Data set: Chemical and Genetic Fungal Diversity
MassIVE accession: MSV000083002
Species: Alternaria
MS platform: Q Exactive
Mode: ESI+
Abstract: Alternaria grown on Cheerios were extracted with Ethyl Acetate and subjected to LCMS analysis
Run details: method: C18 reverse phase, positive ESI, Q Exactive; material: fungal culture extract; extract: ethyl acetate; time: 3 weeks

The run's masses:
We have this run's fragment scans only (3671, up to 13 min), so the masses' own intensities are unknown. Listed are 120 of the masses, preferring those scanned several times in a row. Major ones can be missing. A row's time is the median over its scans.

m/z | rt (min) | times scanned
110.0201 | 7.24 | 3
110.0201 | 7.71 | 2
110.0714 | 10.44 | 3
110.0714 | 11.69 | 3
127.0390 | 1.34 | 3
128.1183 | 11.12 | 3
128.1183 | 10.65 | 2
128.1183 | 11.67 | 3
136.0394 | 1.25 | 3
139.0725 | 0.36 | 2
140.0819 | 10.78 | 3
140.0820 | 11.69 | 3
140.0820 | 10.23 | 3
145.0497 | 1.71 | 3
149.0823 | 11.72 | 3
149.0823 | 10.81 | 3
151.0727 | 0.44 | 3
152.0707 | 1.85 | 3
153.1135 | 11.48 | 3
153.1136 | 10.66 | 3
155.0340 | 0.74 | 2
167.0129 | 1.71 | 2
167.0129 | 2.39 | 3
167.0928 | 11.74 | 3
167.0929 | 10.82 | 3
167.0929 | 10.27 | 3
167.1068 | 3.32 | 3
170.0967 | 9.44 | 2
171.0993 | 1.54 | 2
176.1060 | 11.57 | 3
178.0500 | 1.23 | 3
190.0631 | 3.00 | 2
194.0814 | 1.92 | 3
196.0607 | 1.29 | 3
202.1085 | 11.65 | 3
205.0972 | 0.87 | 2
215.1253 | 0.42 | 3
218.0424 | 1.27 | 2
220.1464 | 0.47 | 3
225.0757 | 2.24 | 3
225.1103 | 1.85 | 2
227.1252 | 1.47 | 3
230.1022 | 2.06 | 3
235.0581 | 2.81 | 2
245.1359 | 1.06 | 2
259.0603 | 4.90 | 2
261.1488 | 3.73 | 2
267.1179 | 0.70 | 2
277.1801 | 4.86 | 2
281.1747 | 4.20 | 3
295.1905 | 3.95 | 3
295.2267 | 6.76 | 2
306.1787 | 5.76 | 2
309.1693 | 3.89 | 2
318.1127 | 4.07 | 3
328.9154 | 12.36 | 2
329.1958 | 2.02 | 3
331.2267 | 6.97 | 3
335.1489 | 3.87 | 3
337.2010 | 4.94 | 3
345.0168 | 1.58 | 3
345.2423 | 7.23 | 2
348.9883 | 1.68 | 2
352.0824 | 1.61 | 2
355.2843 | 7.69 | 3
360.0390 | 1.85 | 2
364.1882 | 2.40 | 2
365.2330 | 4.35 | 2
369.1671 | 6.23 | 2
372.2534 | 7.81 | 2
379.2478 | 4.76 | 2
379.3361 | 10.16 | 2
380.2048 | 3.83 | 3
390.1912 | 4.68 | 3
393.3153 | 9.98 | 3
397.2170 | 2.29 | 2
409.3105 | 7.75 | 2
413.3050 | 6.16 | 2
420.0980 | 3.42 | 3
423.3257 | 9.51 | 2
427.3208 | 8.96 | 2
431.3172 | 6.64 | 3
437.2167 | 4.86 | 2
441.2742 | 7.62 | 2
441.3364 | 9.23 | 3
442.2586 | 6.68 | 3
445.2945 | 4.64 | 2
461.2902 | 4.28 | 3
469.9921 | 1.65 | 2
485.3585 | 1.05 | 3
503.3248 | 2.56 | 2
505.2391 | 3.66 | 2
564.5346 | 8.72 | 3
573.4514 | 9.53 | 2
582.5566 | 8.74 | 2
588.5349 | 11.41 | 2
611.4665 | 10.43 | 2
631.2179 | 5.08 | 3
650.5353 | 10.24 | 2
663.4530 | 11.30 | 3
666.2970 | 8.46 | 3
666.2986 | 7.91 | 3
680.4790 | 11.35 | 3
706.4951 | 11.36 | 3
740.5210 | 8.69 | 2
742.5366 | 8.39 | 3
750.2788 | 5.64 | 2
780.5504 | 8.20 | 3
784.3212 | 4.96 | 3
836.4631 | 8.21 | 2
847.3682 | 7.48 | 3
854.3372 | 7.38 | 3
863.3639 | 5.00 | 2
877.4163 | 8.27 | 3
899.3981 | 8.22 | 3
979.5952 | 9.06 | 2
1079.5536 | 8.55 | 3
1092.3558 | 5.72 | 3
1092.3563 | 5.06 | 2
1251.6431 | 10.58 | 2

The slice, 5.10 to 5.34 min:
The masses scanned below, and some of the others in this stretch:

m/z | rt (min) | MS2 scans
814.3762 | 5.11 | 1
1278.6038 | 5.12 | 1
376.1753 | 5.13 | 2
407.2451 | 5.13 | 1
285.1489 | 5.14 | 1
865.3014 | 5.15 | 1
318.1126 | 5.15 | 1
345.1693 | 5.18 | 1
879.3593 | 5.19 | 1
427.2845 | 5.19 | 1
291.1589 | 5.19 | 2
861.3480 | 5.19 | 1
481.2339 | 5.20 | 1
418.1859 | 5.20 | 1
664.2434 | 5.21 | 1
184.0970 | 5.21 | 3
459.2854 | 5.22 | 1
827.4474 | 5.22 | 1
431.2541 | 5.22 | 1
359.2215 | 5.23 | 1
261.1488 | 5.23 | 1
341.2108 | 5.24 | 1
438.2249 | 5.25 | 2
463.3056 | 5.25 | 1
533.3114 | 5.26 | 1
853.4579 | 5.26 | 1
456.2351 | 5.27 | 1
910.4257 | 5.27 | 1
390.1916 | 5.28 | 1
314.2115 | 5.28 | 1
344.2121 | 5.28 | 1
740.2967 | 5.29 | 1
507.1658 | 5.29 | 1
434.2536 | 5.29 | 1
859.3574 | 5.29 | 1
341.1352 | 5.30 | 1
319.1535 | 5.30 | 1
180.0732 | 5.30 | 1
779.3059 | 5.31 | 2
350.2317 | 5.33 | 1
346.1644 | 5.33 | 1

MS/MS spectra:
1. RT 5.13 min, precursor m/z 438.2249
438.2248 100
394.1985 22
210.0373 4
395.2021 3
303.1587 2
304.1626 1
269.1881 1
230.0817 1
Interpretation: Likely formula C24H33NO5 ([M+Na]+, ion C24H33NNaO5+).
Peak assignments: 438.2248 = C24H33NNaO5+ (precursor); 394.1985 = C22H29NNaO4+; 303.1587 = C18H23O4+; 210.0373 = C7H9NNaO5+

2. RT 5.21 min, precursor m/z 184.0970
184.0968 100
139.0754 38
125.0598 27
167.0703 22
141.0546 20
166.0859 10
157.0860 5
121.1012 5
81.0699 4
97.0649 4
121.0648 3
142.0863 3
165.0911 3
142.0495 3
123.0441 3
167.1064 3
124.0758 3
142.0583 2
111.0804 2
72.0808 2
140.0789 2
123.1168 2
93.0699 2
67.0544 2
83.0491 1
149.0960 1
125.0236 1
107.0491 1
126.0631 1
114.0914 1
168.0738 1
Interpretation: The ion is C9H14NO3+.
Peak assignments: 184.0968 = C9H14NO3+ (precursor); 167.0703 = C9H11O3+; 166.0859 = C9H12NO2+; 157.0860 = C8H13O3+; 142.0863 = C7H12NO2+; 142.0495 = C6H8NO3+; 141.0546 = C7H9O3+; 139.0754 = C8H11O2+; 125.0598 = C7H9O2+; 124.0758 = C7H10NO+; 123.0441 = C7H7O2+; 121.0648 = C8H9O+; 111.0804 = C7H11O+; 97.0649 = C6H9O+; 93.0699 = C7H9+; 81.0699 = C6H9+; 72.0808 = C4H10N+

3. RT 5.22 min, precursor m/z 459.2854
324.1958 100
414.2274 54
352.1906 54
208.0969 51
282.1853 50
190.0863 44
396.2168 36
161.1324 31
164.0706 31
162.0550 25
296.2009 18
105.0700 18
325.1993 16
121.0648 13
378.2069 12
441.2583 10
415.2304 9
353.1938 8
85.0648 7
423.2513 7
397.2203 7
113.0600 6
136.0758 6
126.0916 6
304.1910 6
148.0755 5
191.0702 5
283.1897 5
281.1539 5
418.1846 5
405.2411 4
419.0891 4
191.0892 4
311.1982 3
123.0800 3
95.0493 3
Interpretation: Ion formula probably C26H39N2O5+.
Peak assignments: 414.2274 = C24H32NO5+; 396.2168 = C24H30NO4+; 378.2069 = C24H28NO3+; 324.1958 = C21H26NO2+; 304.1910 = C18H26NO3+; 296.2009 = C20H26NO+; 282.1853 = C19H24NO+; 281.1539 = C19H21O2+; 208.0969 = C11H14NO3+; 191.0702 = C11H11O3+; 190.0863 = C11H12NO2+; 164.0706 = C9H10NO2+; 162.0550 = C9H8NO2+; 161.1324 = C12H17+; 148.0755 = C9H10NO+; 136.0758 = C8H10NO+; 126.0916 = C7H12NO+; 121.0648 = C8H9O+; 113.0600 = C6H9O2+; 105.0700 = C8H9+; 85.0648 = C5H9O+

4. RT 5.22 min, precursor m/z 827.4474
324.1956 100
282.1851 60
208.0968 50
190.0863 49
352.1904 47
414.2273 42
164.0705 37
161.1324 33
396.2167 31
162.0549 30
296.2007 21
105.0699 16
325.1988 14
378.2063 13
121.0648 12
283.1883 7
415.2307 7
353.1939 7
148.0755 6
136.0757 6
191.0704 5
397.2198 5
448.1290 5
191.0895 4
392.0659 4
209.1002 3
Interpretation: Ion formula probably C48H63N2O10+.
Peak assignments: 414.2273 = C24H32NO5+; 396.2167 = C24H30NO4+; 378.2063 = C24H28NO3+; 352.1904 = C22H26NO3+; 324.1956 = C21H26NO2+; 296.2007 = C20H26NO+; 282.1851 = C19H24NO+; 208.0968 = C11H14NO3+; 191.0704 = C11H11O3+; 190.0863 = C11H12NO2+; 164.0705 = C9H10NO2+; 162.0549 = C9H8NO2+; 161.1324 = C12H17+; 148.0755 = C9H10NO+; 136.0757 = C8H10NO+; 121.0648 = C8H9O+; 105.0699 = C8H9+

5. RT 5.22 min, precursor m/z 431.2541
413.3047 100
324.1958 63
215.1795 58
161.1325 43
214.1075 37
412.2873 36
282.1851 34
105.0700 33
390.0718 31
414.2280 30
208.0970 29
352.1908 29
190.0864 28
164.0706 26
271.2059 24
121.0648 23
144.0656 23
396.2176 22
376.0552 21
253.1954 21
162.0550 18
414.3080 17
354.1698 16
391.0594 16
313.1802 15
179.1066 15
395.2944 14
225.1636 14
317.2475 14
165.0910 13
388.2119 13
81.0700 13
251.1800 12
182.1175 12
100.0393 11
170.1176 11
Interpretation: Likely formula C24H31NO5 ([M+NH4]+, ion C24H35N2O5+).
Peak assignments: 414.2280 = C24H32NO5+; 396.2176 = C24H30NO4+; 388.2119 = C22H30NO5+; 354.1698 = C21H24NO4+; 352.1908 = C22H26NO3+; 324.1958 = C21H26NO2+; 317.2475 = C21H33O2+; 313.1802 = C20H25O3+; 282.1851 = C19H24NO+; 271.2059 = C19H27O+; 253.1954 = C19H25+; 251.1800 = C19H23+; 225.1636 = C17H21+; 215.1795 = C16H23+; 214.1075 = C10H16NO4+; 208.0970 = C11H14NO3+; 190.0864 = C11H12NO2+; 182.1175 = C10H16NO2+; 179.1066 = C11H15O2+; 170.1176 = C9H16NO2+; 165.0910 = C10H13O2+; 164.0706 = C9H10NO2+; 162.0550 = C9H8NO2+; 161.1325 = C12H17+; 144.0656 = C6H10NO3+; 121.0648 = C8H9O+; 105.0700 = C8H9+; 100.0393 = C4H6NO2+; 81.0700 = C6H9+

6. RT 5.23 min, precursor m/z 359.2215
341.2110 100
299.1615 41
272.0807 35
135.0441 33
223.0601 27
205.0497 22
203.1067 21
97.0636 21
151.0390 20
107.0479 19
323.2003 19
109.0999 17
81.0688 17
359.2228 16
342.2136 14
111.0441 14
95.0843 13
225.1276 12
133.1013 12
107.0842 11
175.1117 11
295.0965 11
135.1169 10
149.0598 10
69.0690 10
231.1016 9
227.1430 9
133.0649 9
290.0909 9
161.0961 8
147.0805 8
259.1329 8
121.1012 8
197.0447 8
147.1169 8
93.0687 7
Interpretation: The ion is C22H31O4+.
Ranked candidates for C22H30O4 [M+H]+: delta(9)-Tetrahydrocannabinolic acid, CCCCCc1cc2c(c(O)c1C(=O)O)C1C=C(C)CCC1C(C)(C)O2: 32%; CC(=CCc1cc(C(=O)O)ccc1O)CCC1C2(C)CCC(O2)C1(C)C: 12%; CC(=CCc1cc(C(=O)O)ccc1O)CCC1(C)C(C)CCC(=O)C1C: 6%; not listed: 50%
Peak assignments: 359.2228 = C22H31O4+ (precursor); 341.2110 = C22H29O3+; 323.2003 = C22H27O2+; 259.1329 = C16H19O3+; 231.1016 = C14H15O3+; 227.1430 = C16H19O+; 225.1276 = C16H17O+; 205.0497 = C11H9O4+; 203.1067 = C13H15O2+; 175.1117 = C12H15O+; 161.0961 = C11H13O+; 151.0390 = C8H7O3+; 149.0598 = C9H9O2+; 147.1169 = C11H15+; 147.0805 = C10H11O+; 135.1169 = C10H15+; 135.0441 = C8H7O2+; 133.1013 = C10H13+; 133.0649 = C9H9O+; 121.1012 = C9H13+; 111.0441 = C6H7O2+; 69.0690 = C5H9+

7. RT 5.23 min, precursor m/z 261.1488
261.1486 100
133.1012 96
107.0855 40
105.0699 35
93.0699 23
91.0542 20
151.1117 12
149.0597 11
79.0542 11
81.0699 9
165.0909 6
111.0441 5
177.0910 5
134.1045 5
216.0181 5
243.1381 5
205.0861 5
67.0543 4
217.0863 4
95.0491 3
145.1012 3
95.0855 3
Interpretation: The ion is C16H21O3+.
Peak assignments: 261.1486 = C16H21O3+ (precursor); 243.1381 = C16H19O2+; 217.0863 = C13H13O3+; 205.0861 = C12H13O3+; 177.0910 = C11H13O2+; 165.0909 = C10H13O2+; 151.1117 = C10H15O+; 149.0597 = C9H9O2+; 133.1012 = C10H13+; 111.0441 = C6H7O2+; 107.0855 = C8H11+; 105.0699 = C8H9+; 93.0699 = C7H9+; 91.0542 = C7H7+; 81.0699 = C6H9+; 79.0542 = C6H7+; 67.0543 = C5H7+

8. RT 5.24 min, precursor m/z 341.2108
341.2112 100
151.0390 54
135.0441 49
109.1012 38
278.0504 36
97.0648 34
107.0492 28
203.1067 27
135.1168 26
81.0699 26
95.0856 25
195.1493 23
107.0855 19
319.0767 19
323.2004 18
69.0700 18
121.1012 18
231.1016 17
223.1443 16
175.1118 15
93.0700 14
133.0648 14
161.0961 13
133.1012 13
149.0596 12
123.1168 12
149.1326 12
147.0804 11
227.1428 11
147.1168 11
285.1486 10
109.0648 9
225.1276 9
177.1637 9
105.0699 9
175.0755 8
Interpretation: The ion is C22H29O3+.
Peak assignments: 341.2112 = C22H29O3+ (precursor); 323.2004 = C22H27O2+; 285.1486 = C18H21O3+; 231.1016 = C14H15O3+; 227.1428 = C16H19O+; 225.1276 = C16H17O+; 203.1067 = C13H15O2+; 177.1637 = C13H21+; 175.1118 = C12H15O+; 175.0755 = C11H11O2+; 161.0961 = C11H13O+; 151.0390 = C8H7O3+; 149.1326 = C11H17+; 149.0596 = C9H9O2+; 147.1168 = C11H15+; 147.0804 = C10H11O+; 135.1168 = C10H15+; 135.0441 = C8H7O2+; 133.1012 = C10H13+; 133.0648 = C9H9O+; 123.1168 = C9H15+; 121.1012 = C9H13+; 109.1012 = C8H13+; 109.0648 = C7H9O+; 107.0855 = C8H11+; 107.0492 = C7H7O+; 105.0699 = C8H9+; 97.0648 = C6H9O+; 95.0856 = C7H11+; 93.0700 = C7H9+; 81.0699 = C6H9+; 69.0700 = C5H9+

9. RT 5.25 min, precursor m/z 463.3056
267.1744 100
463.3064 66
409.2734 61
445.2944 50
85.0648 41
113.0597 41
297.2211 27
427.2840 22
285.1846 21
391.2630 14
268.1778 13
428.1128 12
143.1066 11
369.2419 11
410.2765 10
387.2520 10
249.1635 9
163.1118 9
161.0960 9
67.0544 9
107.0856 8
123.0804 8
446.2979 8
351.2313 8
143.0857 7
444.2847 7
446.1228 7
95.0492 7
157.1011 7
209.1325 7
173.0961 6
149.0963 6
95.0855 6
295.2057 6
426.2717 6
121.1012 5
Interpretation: Likely formula C27H42O6 ([M+H]+, ion C27H43O6+). Class: Steroids and steroid derivatives.
Peak assignments: 463.3064 = C27H43O6+ (precursor); 445.2944 = C27H41O5+; 427.2840 = C27H39O4+; 409.2734 = C27H37O3+; 391.2630 = C27H35O2+; 387.2520 = C24H35O4+; 369.2419 = C24H33O3+; 351.2313 = C24H31O2+; 297.2211 = C21H29O+; 285.1846 = C19H25O2+; 249.1635 = C19H21+; 209.1325 = C16H17+; 173.0961 = C12H13O+; 163.1118 = C11H15O+; 161.0960 = C11H13O+; 157.1011 = C12H13+; 149.0963 = C10H13O+; 143.1066 = C8H15O2+; 143.0857 = C11H11+; 123.0804 = C8H11O+; 121.1012 = C9H13+; 113.0597 = C6H9O2+; 107.0856 = C8H11+; 95.0855 = C7H11+; 95.0492 = C6H7O+; 85.0648 = C5H9O+; 67.0544 = C5H7+

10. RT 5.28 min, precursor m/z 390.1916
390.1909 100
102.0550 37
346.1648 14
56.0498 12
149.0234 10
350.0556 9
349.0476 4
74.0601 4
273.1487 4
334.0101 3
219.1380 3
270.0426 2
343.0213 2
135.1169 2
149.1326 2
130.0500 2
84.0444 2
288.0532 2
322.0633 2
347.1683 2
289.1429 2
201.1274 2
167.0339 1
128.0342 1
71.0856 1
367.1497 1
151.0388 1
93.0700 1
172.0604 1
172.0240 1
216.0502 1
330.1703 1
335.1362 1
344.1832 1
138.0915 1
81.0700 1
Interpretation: Likely formula C21H27NO6 ([M+H]+, ion C21H28NO6+).
Peak assignments: 390.1909 = C21H28NO6+ (precursor); 346.1648 = C19H24NO5+; 289.1429 = C17H21O4+; 273.1487 = C17H21O3+; 219.1380 = C14H19O2+; 201.1274 = C14H17O+; 167.0339 = C8H7O4+; 149.1326 = C11H17+; 149.0234 = C8H5O3+; 135.1169 = C10H15+; 130.0500 = C5H8NO3+; 102.0550 = C4H8NO2+; 84.0444 = C4H6NO+; 74.0601 = C3H8NO+; 56.0498 = C3H6N+

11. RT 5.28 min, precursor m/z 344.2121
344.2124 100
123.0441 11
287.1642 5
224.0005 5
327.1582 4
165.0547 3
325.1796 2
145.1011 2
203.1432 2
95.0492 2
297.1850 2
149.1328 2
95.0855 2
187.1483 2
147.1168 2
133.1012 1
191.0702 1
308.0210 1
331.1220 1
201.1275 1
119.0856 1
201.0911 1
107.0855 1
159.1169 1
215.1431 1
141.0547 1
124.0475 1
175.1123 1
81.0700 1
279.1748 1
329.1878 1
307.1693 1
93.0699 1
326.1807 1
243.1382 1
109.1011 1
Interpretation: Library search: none. No confident formula. By mass alone: 159.1169 C12H15+, 149.1328 C11H17+, 147.1168 C11H15+, 145.1011 C11H13+, 141.0547 C7H9O3+, 133.1012 C10H13+, 123.0441 C7H7O2+, 119.0856 C9H11+, 109.1011 C8H13+, 107.0855 C8H11+, 95.0855 C7H11+, 95.0492 C6H7O+, 93.0699 C7H9+, 81.0700 C6H9+.

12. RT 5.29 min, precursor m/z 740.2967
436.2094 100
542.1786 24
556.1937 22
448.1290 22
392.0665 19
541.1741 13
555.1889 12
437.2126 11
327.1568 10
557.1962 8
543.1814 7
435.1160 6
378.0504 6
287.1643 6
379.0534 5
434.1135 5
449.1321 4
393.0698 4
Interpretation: Ion formula probably C44H42N3O8+. Another ion of the same compound would help confirm this.

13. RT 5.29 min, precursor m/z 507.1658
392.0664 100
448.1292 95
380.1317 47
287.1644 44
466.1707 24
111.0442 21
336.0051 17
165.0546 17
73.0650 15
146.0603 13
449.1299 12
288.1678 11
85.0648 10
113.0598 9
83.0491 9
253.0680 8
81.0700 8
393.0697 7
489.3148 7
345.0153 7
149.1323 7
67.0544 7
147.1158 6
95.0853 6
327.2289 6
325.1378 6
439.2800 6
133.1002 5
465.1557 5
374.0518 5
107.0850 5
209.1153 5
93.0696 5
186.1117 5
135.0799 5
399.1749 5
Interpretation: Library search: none. No confident formula. By mass alone: 149.1323 C11H17+, 113.0598 C6H9O2+, 111.0442 C6H7O2+, 95.0853 C7H11+, 85.0648 C5H9O+, 83.0491 C5H7O+, 81.0700 C6H9+, 73.0650 C4H9O+, 67.0544 C5H7+.

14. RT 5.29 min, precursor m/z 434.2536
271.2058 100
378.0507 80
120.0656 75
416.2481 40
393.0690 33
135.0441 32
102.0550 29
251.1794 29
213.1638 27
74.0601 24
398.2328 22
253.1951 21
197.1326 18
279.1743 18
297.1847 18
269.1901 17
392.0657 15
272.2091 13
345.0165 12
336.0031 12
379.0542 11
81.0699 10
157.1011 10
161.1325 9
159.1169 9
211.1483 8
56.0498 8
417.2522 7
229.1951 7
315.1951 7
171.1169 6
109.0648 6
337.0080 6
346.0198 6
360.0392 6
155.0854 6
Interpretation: Likely formula C24H35NO6 ([M+H]+, ion C24H36NO6+).
Peak assignments: 398.2328 = C24H32NO4+; 315.1951 = C20H27O3+; 297.1847 = C20H25O2+; 271.2058 = C19H27O+; 269.1901 = C19H25O+; 253.1951 = C19H25+; 251.1794 = C19H23+; 229.1951 = C17H25+; 213.1638 = C16H21+; 211.1483 = C16H19+; 197.1326 = C15H17+; 171.1169 = C13H15+; 161.1325 = C12H17+; 159.1169 = C12H15+; 157.1011 = C12H13+; 155.0854 = C12H11+; 135.0441 = C8H7O2+; 120.0656 = C4H10NO3+; 109.0648 = C7H9O+; 102.0550 = C4H8NO2+; 81.0699 = C6H9+; 74.0601 = C3H8NO+; 56.0498 = C3H6N+

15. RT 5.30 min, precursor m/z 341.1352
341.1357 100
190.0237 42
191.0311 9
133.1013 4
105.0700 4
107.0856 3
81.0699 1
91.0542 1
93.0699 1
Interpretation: Likely formula C18H22O5 ([M+Na]+, ion C18H22NaO5+). Another ion of the same compound would help confirm this.
Peak assignments: 341.1357 = C18H22NaO5+ (precursor); 191.0311 = C8H8NaO4+; 190.0237 = C8H7NaO4+•; 133.1013 = C10H13+; 107.0856 = C8H11+; 105.0700 = C8H9+

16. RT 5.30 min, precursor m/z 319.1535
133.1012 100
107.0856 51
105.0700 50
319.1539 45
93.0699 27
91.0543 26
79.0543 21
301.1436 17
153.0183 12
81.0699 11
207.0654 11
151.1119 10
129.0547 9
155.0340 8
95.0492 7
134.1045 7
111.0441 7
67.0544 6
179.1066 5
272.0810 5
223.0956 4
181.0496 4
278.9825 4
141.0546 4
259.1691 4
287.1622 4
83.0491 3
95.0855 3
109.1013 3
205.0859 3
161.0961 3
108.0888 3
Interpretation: Likely formula C18H22O5 ([M+H]+, ion C18H23O5+).
Peak assignments: 319.1539 = C18H23O5+ (precursor); 301.1436 = C18H21O4+; 223.0956 = C12H15O4+; 207.0654 = C11H11O4+; 179.1066 = C11H15O2+; 155.0340 = C7H7O4+; 153.0183 = C7H5O4+; 151.1119 = C10H15O+; 133.1012 = C10H13+; 129.0547 = C6H9O3+; 111.0441 = C6H7O2+; 107.0856 = C8H11+; 105.0700 = C8H9+; 95.0492 = C6H7O+; 93.0699 = C7H9+; 91.0543 = C7H7+; 81.0699 = C6H9+; 79.0543 = C6H7+; 67.0544 = C5H7+

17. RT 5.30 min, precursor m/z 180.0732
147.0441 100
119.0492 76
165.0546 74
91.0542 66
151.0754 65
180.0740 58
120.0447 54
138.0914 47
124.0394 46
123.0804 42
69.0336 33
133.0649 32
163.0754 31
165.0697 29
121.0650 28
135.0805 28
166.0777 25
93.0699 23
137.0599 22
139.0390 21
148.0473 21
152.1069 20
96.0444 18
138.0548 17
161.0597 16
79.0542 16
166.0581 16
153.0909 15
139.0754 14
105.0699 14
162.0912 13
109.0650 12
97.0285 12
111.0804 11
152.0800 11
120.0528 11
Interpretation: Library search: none. No confident formula. By mass alone: 105.0699 C8H9+, 97.0285 C5H5O2+, 96.0444 C5H6NO+, 69.0336 C4H5O+.

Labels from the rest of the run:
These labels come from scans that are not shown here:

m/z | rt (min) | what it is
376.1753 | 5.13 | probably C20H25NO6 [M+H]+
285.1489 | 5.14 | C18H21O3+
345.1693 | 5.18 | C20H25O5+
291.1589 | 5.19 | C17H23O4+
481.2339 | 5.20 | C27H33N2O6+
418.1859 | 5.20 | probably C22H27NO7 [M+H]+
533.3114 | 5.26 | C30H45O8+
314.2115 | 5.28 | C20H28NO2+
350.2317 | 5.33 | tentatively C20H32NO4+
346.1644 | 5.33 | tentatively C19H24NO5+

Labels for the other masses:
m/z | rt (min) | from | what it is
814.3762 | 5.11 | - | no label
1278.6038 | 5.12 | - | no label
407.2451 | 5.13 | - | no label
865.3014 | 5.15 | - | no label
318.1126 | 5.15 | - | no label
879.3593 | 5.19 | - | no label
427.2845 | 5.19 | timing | probably [M+H-2H2O]+ of the molecule that gives 463.3056 (C27H42O6)
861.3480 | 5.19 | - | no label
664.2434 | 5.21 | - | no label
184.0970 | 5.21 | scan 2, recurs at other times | C9H14NO3+ (perhaps background, or a peak's tail)
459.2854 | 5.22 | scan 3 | tentatively C26H39N2O5+
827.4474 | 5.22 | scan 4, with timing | probably [2M+H]+ of the molecule that gives 431.2541 (C24H31NO5)
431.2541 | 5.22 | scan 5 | probably C24H31NO5 [M+NH4]+
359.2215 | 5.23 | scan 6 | C22H31O4+
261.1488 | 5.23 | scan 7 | C16H21O3+
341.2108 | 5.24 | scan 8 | C22H29O3+
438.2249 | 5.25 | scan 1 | probably C24H33NO5 [M+Na]+
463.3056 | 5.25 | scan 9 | probably C27H42O6 [M+H]+
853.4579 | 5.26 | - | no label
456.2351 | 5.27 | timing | probably [M+Na]+ of the molecule that gives 434.2536 (C24H35NO6)
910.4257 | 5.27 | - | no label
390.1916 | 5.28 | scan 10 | probably C21H27NO6 [M+H]+
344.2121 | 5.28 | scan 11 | no label
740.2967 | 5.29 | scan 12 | tentatively C44H42N3O8+
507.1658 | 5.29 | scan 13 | no label
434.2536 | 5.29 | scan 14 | probably C24H35NO6 [M+H]+
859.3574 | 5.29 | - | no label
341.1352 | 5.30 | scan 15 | probably C18H22O5 [M+Na]+
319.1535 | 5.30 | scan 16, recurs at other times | probably C18H22O5 [M+H]+ (perhaps background, or a peak's tail)
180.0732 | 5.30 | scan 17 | no label
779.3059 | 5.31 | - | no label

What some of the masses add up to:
- At 5.22 min, 2 masses probably come from one molecule, C24H31NO5: 431.2541 [M+NH4]+ and 827.4474 [2M+H]+.
- At 5.25 min, 2 masses probably come from one molecule, C27H42O6: 463.3056 [M+H]+ and 427.2845 [M+H-2H2O]+.
- At 5.29 min, 2 masses probably come from one molecule, C24H35NO6: 434.2536 [M+H]+ and 456.2351 [M+Na]+.